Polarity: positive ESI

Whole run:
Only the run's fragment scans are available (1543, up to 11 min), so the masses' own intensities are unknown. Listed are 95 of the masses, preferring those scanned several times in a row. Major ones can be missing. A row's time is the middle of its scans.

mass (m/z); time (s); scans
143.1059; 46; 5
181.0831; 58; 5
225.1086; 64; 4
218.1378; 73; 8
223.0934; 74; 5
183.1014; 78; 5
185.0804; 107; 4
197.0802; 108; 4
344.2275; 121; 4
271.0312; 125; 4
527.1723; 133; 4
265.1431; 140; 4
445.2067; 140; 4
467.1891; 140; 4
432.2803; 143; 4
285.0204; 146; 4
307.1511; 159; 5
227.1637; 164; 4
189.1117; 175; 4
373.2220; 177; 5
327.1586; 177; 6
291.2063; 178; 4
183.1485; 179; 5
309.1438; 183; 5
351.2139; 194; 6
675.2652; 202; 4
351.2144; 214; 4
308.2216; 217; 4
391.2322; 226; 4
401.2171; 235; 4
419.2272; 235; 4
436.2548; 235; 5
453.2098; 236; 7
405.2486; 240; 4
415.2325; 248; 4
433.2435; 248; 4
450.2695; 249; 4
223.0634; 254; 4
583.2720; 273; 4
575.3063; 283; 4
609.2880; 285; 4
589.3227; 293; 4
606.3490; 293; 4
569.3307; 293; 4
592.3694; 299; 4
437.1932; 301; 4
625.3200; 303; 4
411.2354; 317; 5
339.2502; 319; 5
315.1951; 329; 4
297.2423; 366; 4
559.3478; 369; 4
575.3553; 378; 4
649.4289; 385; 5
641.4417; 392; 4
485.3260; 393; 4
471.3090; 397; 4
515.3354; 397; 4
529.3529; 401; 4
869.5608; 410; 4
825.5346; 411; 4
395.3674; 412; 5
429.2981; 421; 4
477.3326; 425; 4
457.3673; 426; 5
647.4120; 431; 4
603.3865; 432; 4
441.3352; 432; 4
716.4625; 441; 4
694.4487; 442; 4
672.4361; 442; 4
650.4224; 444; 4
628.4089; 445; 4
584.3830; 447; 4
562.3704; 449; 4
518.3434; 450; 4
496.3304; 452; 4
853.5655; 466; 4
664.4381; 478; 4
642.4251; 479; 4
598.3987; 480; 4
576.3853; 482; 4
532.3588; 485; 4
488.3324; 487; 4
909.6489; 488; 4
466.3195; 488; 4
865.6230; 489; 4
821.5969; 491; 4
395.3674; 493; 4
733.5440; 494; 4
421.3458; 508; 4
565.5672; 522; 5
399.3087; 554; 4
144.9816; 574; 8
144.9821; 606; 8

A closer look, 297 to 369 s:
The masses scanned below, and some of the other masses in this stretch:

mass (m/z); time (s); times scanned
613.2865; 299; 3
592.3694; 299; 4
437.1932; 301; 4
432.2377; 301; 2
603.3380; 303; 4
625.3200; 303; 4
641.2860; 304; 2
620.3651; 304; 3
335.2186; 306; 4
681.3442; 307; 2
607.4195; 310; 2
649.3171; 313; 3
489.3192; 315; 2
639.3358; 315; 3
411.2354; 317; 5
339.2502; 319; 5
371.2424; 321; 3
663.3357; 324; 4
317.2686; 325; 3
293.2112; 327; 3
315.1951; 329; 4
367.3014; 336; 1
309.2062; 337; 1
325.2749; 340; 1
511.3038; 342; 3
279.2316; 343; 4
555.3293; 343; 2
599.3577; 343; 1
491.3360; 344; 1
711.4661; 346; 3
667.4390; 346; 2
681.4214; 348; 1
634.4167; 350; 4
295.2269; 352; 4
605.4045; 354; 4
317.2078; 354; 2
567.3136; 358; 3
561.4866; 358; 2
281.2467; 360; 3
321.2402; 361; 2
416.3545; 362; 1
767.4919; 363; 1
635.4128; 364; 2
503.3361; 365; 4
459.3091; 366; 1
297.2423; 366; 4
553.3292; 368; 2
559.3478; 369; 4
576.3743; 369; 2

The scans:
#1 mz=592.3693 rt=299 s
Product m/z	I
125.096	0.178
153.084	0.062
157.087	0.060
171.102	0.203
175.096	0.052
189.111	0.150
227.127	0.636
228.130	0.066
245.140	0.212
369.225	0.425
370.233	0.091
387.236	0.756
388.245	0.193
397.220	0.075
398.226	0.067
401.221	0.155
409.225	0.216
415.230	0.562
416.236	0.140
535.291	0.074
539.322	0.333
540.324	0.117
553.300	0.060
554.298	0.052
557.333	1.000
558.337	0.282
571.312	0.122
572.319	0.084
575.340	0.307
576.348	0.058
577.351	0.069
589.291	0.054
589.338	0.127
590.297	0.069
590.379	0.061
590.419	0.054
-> The ion is C29H54NO11+. Estimated probability 0.96.
Peaks:
- 125.096 C8H13O+
- 157.087 C8H13O3+
- 171.102 C9H15O3+
- 175.096 C8H15O4+
- 189.111 C9H17O4+
- 227.127 C12H19O4+
- 245.140 C15H19NO2+•
- 369.225 C20H33O6+
- 387.236 C20H35O7+
- 539.322 C29H47O9+
- 557.333 C29H49O10+
- 575.340 C29H51O11+

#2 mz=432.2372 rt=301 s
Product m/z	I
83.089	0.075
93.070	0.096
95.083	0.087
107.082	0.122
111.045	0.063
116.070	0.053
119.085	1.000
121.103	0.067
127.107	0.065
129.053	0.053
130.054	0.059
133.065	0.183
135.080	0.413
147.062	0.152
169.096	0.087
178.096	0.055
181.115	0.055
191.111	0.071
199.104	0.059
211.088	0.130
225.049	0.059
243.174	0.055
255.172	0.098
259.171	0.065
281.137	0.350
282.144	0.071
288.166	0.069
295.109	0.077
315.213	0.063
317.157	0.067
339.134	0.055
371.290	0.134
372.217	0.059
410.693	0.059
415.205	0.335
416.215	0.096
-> The ion is C24H34NO6+. Estimated probability 0.98.
Peaks:
- 93.070 C7H9+
- 111.045 C6H7O2+
- 116.070 C5H10NO2+
- 119.085 C9H11+
- 133.065 C9H9O+
- 135.080 C9H11O+
- 243.174 C17H23O+
- 281.137 C15H21O5+
- 372.217 C22H30NO4+

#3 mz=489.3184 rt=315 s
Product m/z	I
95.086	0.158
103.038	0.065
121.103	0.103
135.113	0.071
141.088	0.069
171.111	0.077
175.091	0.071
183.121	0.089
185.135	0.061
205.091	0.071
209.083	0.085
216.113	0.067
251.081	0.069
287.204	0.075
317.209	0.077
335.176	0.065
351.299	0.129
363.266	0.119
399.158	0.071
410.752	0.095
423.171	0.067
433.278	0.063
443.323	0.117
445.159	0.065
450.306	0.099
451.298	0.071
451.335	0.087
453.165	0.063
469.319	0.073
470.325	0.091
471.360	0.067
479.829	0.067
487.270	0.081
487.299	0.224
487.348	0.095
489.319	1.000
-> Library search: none. No confident formula. Small ions: 135.113 C5H15N2O2+, 95.086 C7H11+.

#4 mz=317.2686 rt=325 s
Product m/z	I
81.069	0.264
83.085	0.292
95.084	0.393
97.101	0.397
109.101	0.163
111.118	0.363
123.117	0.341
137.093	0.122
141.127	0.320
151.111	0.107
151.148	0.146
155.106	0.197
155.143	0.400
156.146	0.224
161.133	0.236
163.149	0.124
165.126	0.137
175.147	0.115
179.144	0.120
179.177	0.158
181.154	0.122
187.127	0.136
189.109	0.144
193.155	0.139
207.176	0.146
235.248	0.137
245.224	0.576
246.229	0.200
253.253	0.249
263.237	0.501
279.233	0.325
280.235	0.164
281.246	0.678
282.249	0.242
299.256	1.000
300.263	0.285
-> The ion is C18H37O4+. Estimated probability 1.00.
Peaks:
- 81.069 C6H9+
- 83.085 C6H11+
- 95.084 C7H11+
- 97.101 C7H13+
- 109.101 C8H13+
- 111.118 C8H15+
- 123.117 C9H15+
- 141.127 C9H17O+
- 151.111 C10H15O+
- 151.148 C11H19+
- 155.106 C9H15O2+
- 155.143 C10H19O+
- 161.133 C12H17+
- 165.126 C11H17O+
- 253.253 C17H33O+
- 263.237 C18H31O+
- 281.246 C18H33O2+
- 299.256 C18H35O3+

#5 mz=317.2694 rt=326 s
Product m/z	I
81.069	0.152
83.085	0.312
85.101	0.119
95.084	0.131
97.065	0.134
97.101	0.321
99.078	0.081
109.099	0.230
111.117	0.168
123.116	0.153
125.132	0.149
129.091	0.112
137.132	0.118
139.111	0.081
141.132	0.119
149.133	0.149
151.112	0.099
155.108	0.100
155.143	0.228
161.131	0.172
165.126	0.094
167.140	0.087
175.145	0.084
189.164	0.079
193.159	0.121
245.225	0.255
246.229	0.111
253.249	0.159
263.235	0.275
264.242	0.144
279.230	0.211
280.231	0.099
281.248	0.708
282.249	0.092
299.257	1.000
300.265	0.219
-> Likely formula C18H36O4 ([M+H]+, ion C18H37O4+). Estimated probability 0.95.
Peaks:
- 81.069 C6H9+
- 83.085 C6H11+
- 85.101 C6H13+
- 97.065 C6H9O+
- 97.101 C7H13+
- 111.117 C8H15+
- 123.116 C9H15+
- 125.132 C9H17+
- 129.091 C7H13O2+
- 137.132 C10H17+
- 139.111 C9H15O+
- 149.133 C11H17+
- 151.112 C10H15O+
- 155.143 C10H19O+
- 165.126 C11H17O+
- 245.225 C18H29+
- 263.235 C18H31O+
- 299.257 C18H35O3+
Candidates for C18H36O4 [M+H]+, with the chance of each:
- 0.08 9,10-Dihydroxystearic acid, CCCCCCCCC(O)C(O)CCCCCCCC(=O)O
- 0.03 9,18-dihydroxyoctadecanoic acid, O=C(O)CCCCCCCC(O)CCCCCCCCCO
- 0.89 something else

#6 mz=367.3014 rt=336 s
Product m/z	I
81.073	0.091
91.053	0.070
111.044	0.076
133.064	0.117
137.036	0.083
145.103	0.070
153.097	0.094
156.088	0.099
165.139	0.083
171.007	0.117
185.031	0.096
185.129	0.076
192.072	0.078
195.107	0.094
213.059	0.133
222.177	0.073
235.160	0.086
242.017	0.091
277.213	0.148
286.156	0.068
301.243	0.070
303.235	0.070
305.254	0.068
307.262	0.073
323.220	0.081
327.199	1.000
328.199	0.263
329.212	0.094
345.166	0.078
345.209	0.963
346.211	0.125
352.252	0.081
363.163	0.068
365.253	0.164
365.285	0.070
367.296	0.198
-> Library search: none. No confident formula. Small ions: 165.139 C10H17N2+, 111.044 C6H7O2+.

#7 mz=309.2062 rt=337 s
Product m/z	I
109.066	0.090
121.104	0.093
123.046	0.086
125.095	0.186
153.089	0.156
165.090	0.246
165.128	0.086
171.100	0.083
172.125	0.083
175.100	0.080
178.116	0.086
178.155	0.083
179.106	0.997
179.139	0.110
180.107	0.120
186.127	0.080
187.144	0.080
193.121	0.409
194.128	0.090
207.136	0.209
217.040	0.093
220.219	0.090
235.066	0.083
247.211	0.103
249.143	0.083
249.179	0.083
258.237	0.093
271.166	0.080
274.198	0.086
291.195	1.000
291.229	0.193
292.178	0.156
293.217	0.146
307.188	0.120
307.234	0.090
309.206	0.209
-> The ion is C18H29O4+. Estimated probability 0.96.
Peaks:
- 165.090 C10H13O2+
- 165.128 C11H17O+
- 171.100 C9H15O3+
- 179.106 C11H15O2+
- 193.121 C12H17O2+
- 291.195 C18H27O3+
- 309.206 C18H29O4+ precursor
Candidates for C18H28O4 [M+H]+, with the chance of each:
- 0.31 C=CCC1OC2OC3(C)CCC4C(C)CCC(C1C)C24OO3
- 0.22 Maristachone C, CCc1cc(O)c(C)c(OC)c1CC(C)C(=O)CC(O)CC
- 0.47 something else

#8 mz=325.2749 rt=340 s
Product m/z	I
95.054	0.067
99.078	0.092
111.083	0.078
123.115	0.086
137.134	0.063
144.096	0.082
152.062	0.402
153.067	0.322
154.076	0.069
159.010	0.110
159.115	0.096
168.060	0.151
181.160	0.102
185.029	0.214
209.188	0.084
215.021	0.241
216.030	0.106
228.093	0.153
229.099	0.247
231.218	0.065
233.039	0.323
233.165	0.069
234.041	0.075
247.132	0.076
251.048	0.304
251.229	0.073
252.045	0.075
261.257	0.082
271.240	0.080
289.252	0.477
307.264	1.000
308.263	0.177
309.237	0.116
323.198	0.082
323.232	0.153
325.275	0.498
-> Ion formula probably C20H37O3+. This scan alone may not settle the call. Some main peaks are unassigned, so the spectrum may be mixed.

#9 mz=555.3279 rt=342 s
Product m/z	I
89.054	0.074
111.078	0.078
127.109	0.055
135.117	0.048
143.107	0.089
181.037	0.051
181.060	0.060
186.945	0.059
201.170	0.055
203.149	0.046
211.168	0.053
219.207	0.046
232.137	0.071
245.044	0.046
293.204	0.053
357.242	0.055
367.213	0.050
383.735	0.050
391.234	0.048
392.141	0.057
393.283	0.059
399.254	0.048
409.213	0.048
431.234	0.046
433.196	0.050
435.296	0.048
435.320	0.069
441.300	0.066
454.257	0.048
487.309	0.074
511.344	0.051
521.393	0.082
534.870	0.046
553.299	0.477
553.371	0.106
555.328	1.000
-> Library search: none. No confident formula. Small ions: 143.107 C8H15O2+, 135.117 C10H15+.

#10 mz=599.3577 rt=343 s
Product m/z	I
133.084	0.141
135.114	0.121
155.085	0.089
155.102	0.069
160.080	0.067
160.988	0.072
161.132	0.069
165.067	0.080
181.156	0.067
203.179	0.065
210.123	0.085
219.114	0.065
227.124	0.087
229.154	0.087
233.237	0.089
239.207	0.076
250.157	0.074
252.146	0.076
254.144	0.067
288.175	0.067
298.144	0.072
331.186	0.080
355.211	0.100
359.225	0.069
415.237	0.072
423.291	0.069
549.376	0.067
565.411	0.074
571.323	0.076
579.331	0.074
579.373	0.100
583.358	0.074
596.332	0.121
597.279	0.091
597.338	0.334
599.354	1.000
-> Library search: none. No confident formula. Small ions: 161.132 C12H17+, 155.085 C12H11+.

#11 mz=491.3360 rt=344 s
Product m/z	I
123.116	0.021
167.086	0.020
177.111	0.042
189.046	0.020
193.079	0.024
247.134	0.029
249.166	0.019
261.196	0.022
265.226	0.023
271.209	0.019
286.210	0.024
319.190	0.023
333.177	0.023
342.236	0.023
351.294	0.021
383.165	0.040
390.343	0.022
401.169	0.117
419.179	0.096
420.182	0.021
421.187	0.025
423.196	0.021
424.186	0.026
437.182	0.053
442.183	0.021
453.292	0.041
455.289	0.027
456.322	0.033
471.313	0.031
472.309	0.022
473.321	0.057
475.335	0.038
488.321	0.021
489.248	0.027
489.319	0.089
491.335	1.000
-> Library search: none. No confident formula. Small ions: 167.086 C13H11+, 123.116 C9H15+.

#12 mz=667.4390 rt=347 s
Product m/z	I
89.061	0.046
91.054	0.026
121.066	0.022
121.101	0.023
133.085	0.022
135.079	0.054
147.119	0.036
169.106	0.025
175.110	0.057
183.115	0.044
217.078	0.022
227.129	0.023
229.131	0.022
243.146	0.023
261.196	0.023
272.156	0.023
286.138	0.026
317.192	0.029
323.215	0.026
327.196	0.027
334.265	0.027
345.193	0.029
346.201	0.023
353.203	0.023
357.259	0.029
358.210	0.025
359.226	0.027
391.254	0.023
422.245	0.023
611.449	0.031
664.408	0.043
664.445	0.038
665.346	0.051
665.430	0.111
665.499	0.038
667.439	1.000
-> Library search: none. No confident formula. Small ions: 121.101 C9H13+, 91.054 C7H7+.

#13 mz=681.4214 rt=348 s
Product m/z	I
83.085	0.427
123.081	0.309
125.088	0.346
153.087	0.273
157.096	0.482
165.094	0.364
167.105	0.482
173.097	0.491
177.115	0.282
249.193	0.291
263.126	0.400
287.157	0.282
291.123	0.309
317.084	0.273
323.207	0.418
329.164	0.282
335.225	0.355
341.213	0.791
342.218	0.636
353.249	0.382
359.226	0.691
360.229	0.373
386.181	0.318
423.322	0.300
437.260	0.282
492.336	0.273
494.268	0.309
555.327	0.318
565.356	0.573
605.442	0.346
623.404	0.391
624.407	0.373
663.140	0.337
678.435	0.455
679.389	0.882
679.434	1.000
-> The ion at 341.213 would be the monomer if this is a proton-bound dimer. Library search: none. No confident formula. Small ions: 123.081 C8H11O+, 83.085 C6H11+.

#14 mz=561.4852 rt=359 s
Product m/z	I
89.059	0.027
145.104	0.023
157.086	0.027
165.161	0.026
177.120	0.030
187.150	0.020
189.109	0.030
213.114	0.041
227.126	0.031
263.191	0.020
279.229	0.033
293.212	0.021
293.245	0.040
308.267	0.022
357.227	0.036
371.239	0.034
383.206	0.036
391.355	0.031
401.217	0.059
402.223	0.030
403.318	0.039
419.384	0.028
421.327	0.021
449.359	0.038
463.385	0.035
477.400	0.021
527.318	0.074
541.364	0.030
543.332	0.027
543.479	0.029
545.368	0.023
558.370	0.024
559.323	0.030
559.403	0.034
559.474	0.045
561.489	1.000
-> Ion formula probably C36H65O4+. This scan alone may not settle the call.

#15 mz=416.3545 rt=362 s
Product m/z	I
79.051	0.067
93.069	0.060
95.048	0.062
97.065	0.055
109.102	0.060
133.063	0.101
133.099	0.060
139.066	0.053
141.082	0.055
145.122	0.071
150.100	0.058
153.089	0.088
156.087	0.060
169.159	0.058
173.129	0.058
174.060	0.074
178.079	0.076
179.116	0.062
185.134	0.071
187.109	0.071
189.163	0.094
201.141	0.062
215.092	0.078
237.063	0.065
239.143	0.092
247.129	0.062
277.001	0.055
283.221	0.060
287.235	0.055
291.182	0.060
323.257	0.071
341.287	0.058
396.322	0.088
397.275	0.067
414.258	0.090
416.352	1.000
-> Ion formula probably C27H46NO2+. This scan alone may not settle the call.

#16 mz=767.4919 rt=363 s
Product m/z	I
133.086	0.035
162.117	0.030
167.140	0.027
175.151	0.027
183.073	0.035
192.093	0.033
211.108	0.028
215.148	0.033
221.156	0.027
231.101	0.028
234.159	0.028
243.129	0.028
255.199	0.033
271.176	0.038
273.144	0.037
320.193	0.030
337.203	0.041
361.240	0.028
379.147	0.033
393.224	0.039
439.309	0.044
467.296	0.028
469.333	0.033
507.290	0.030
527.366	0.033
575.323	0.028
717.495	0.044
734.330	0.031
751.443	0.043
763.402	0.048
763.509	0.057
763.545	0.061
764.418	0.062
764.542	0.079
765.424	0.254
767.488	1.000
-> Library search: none. No confident formula. Small ions: 133.086 C6H13O3+.

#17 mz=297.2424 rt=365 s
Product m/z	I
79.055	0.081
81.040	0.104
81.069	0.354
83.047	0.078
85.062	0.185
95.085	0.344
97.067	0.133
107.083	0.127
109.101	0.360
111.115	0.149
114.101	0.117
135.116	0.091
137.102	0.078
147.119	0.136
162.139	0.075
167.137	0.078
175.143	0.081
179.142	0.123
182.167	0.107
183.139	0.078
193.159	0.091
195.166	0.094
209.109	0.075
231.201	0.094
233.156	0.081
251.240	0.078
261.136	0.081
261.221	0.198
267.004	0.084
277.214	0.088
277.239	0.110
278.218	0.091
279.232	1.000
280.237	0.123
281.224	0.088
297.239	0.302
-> The ion is C18H33O3+. Estimated probability 1.00.
Peaks:
- 81.069 C6H9+
- 95.085 C7H11+
- 109.101 C8H13+
- 135.116 C10H15+
- 179.142 C12H19O+
- 261.221 C18H29O+
- 279.232 C18H31O2+
- 297.239 C18H33O3+ precursor

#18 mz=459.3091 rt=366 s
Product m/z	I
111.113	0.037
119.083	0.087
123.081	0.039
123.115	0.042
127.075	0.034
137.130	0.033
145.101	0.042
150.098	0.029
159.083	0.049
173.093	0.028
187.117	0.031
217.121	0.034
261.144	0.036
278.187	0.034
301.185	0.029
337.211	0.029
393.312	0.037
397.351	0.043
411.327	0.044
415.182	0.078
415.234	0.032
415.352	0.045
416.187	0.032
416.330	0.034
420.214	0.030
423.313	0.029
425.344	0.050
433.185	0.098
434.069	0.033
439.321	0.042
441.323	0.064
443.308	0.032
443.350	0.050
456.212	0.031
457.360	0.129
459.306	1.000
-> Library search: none. No confident formula. Small ions: 145.101 C11H13+, 127.075 C7H11O2+.

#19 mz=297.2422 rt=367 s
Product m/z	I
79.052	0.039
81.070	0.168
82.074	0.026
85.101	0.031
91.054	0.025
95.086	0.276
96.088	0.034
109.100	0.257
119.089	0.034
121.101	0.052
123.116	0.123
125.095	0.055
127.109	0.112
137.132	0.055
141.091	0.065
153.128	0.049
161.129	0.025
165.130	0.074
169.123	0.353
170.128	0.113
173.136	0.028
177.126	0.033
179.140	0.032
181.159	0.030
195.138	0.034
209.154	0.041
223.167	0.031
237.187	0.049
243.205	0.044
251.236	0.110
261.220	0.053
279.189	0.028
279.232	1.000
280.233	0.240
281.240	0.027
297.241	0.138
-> The ion is C18H33O3+. Estimated probability 1.00.
Peaks:
- 81.070 C6H9+
- 95.086 C7H11+
- 109.100 C8H13+
- 121.101 C9H13+
- 123.116 C9H15+
- 125.095 C8H13O+
- 137.132 C10H17+
- 141.091 C8H13O2+
- 169.123 C10H17O2+
- 251.236 C17H31O+
- 279.232 C18H31O2+
- 297.241 C18H33O3+ precursor

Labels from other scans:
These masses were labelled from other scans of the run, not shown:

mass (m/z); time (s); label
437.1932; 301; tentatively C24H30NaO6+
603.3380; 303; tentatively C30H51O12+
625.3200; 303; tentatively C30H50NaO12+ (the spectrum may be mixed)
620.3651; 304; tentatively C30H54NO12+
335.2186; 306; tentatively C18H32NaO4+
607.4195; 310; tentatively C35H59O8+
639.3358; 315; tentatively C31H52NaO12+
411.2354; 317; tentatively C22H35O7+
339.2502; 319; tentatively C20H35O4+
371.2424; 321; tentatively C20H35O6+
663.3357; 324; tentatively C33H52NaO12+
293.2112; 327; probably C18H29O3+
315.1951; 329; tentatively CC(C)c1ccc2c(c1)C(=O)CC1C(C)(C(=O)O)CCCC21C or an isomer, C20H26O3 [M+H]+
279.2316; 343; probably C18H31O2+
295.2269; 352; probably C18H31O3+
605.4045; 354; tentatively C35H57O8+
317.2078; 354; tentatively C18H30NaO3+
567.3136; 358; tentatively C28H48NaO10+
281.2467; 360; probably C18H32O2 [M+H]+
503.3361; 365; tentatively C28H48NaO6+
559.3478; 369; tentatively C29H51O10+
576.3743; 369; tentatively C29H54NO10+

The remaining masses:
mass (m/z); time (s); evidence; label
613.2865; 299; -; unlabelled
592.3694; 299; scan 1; C29H54NO11+
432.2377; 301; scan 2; C24H34NO6+
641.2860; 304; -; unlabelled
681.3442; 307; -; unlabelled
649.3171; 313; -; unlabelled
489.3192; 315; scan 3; unlabelled
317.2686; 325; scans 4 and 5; probably C18H36O4 [M+H]+
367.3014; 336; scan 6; unlabelled
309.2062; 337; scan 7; C18H29O4+
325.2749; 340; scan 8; tentatively C20H37O3+ (the spectrum may be mixed)
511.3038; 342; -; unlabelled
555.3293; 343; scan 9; unlabelled
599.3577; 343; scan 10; unlabelled
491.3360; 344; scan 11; unlabelled
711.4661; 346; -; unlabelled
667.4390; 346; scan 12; unlabelled
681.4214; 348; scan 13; unlabelled
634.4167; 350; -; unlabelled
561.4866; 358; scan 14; tentatively C36H65O4+
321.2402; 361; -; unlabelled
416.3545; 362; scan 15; tentatively C27H46NO2+
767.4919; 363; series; probably an ethoxylated polymer, in a series with steps of C2H4O
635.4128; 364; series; probably an ethoxylated polymer, in a series with steps of C2H4O
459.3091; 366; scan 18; unlabelled
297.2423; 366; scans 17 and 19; C18H33O3+
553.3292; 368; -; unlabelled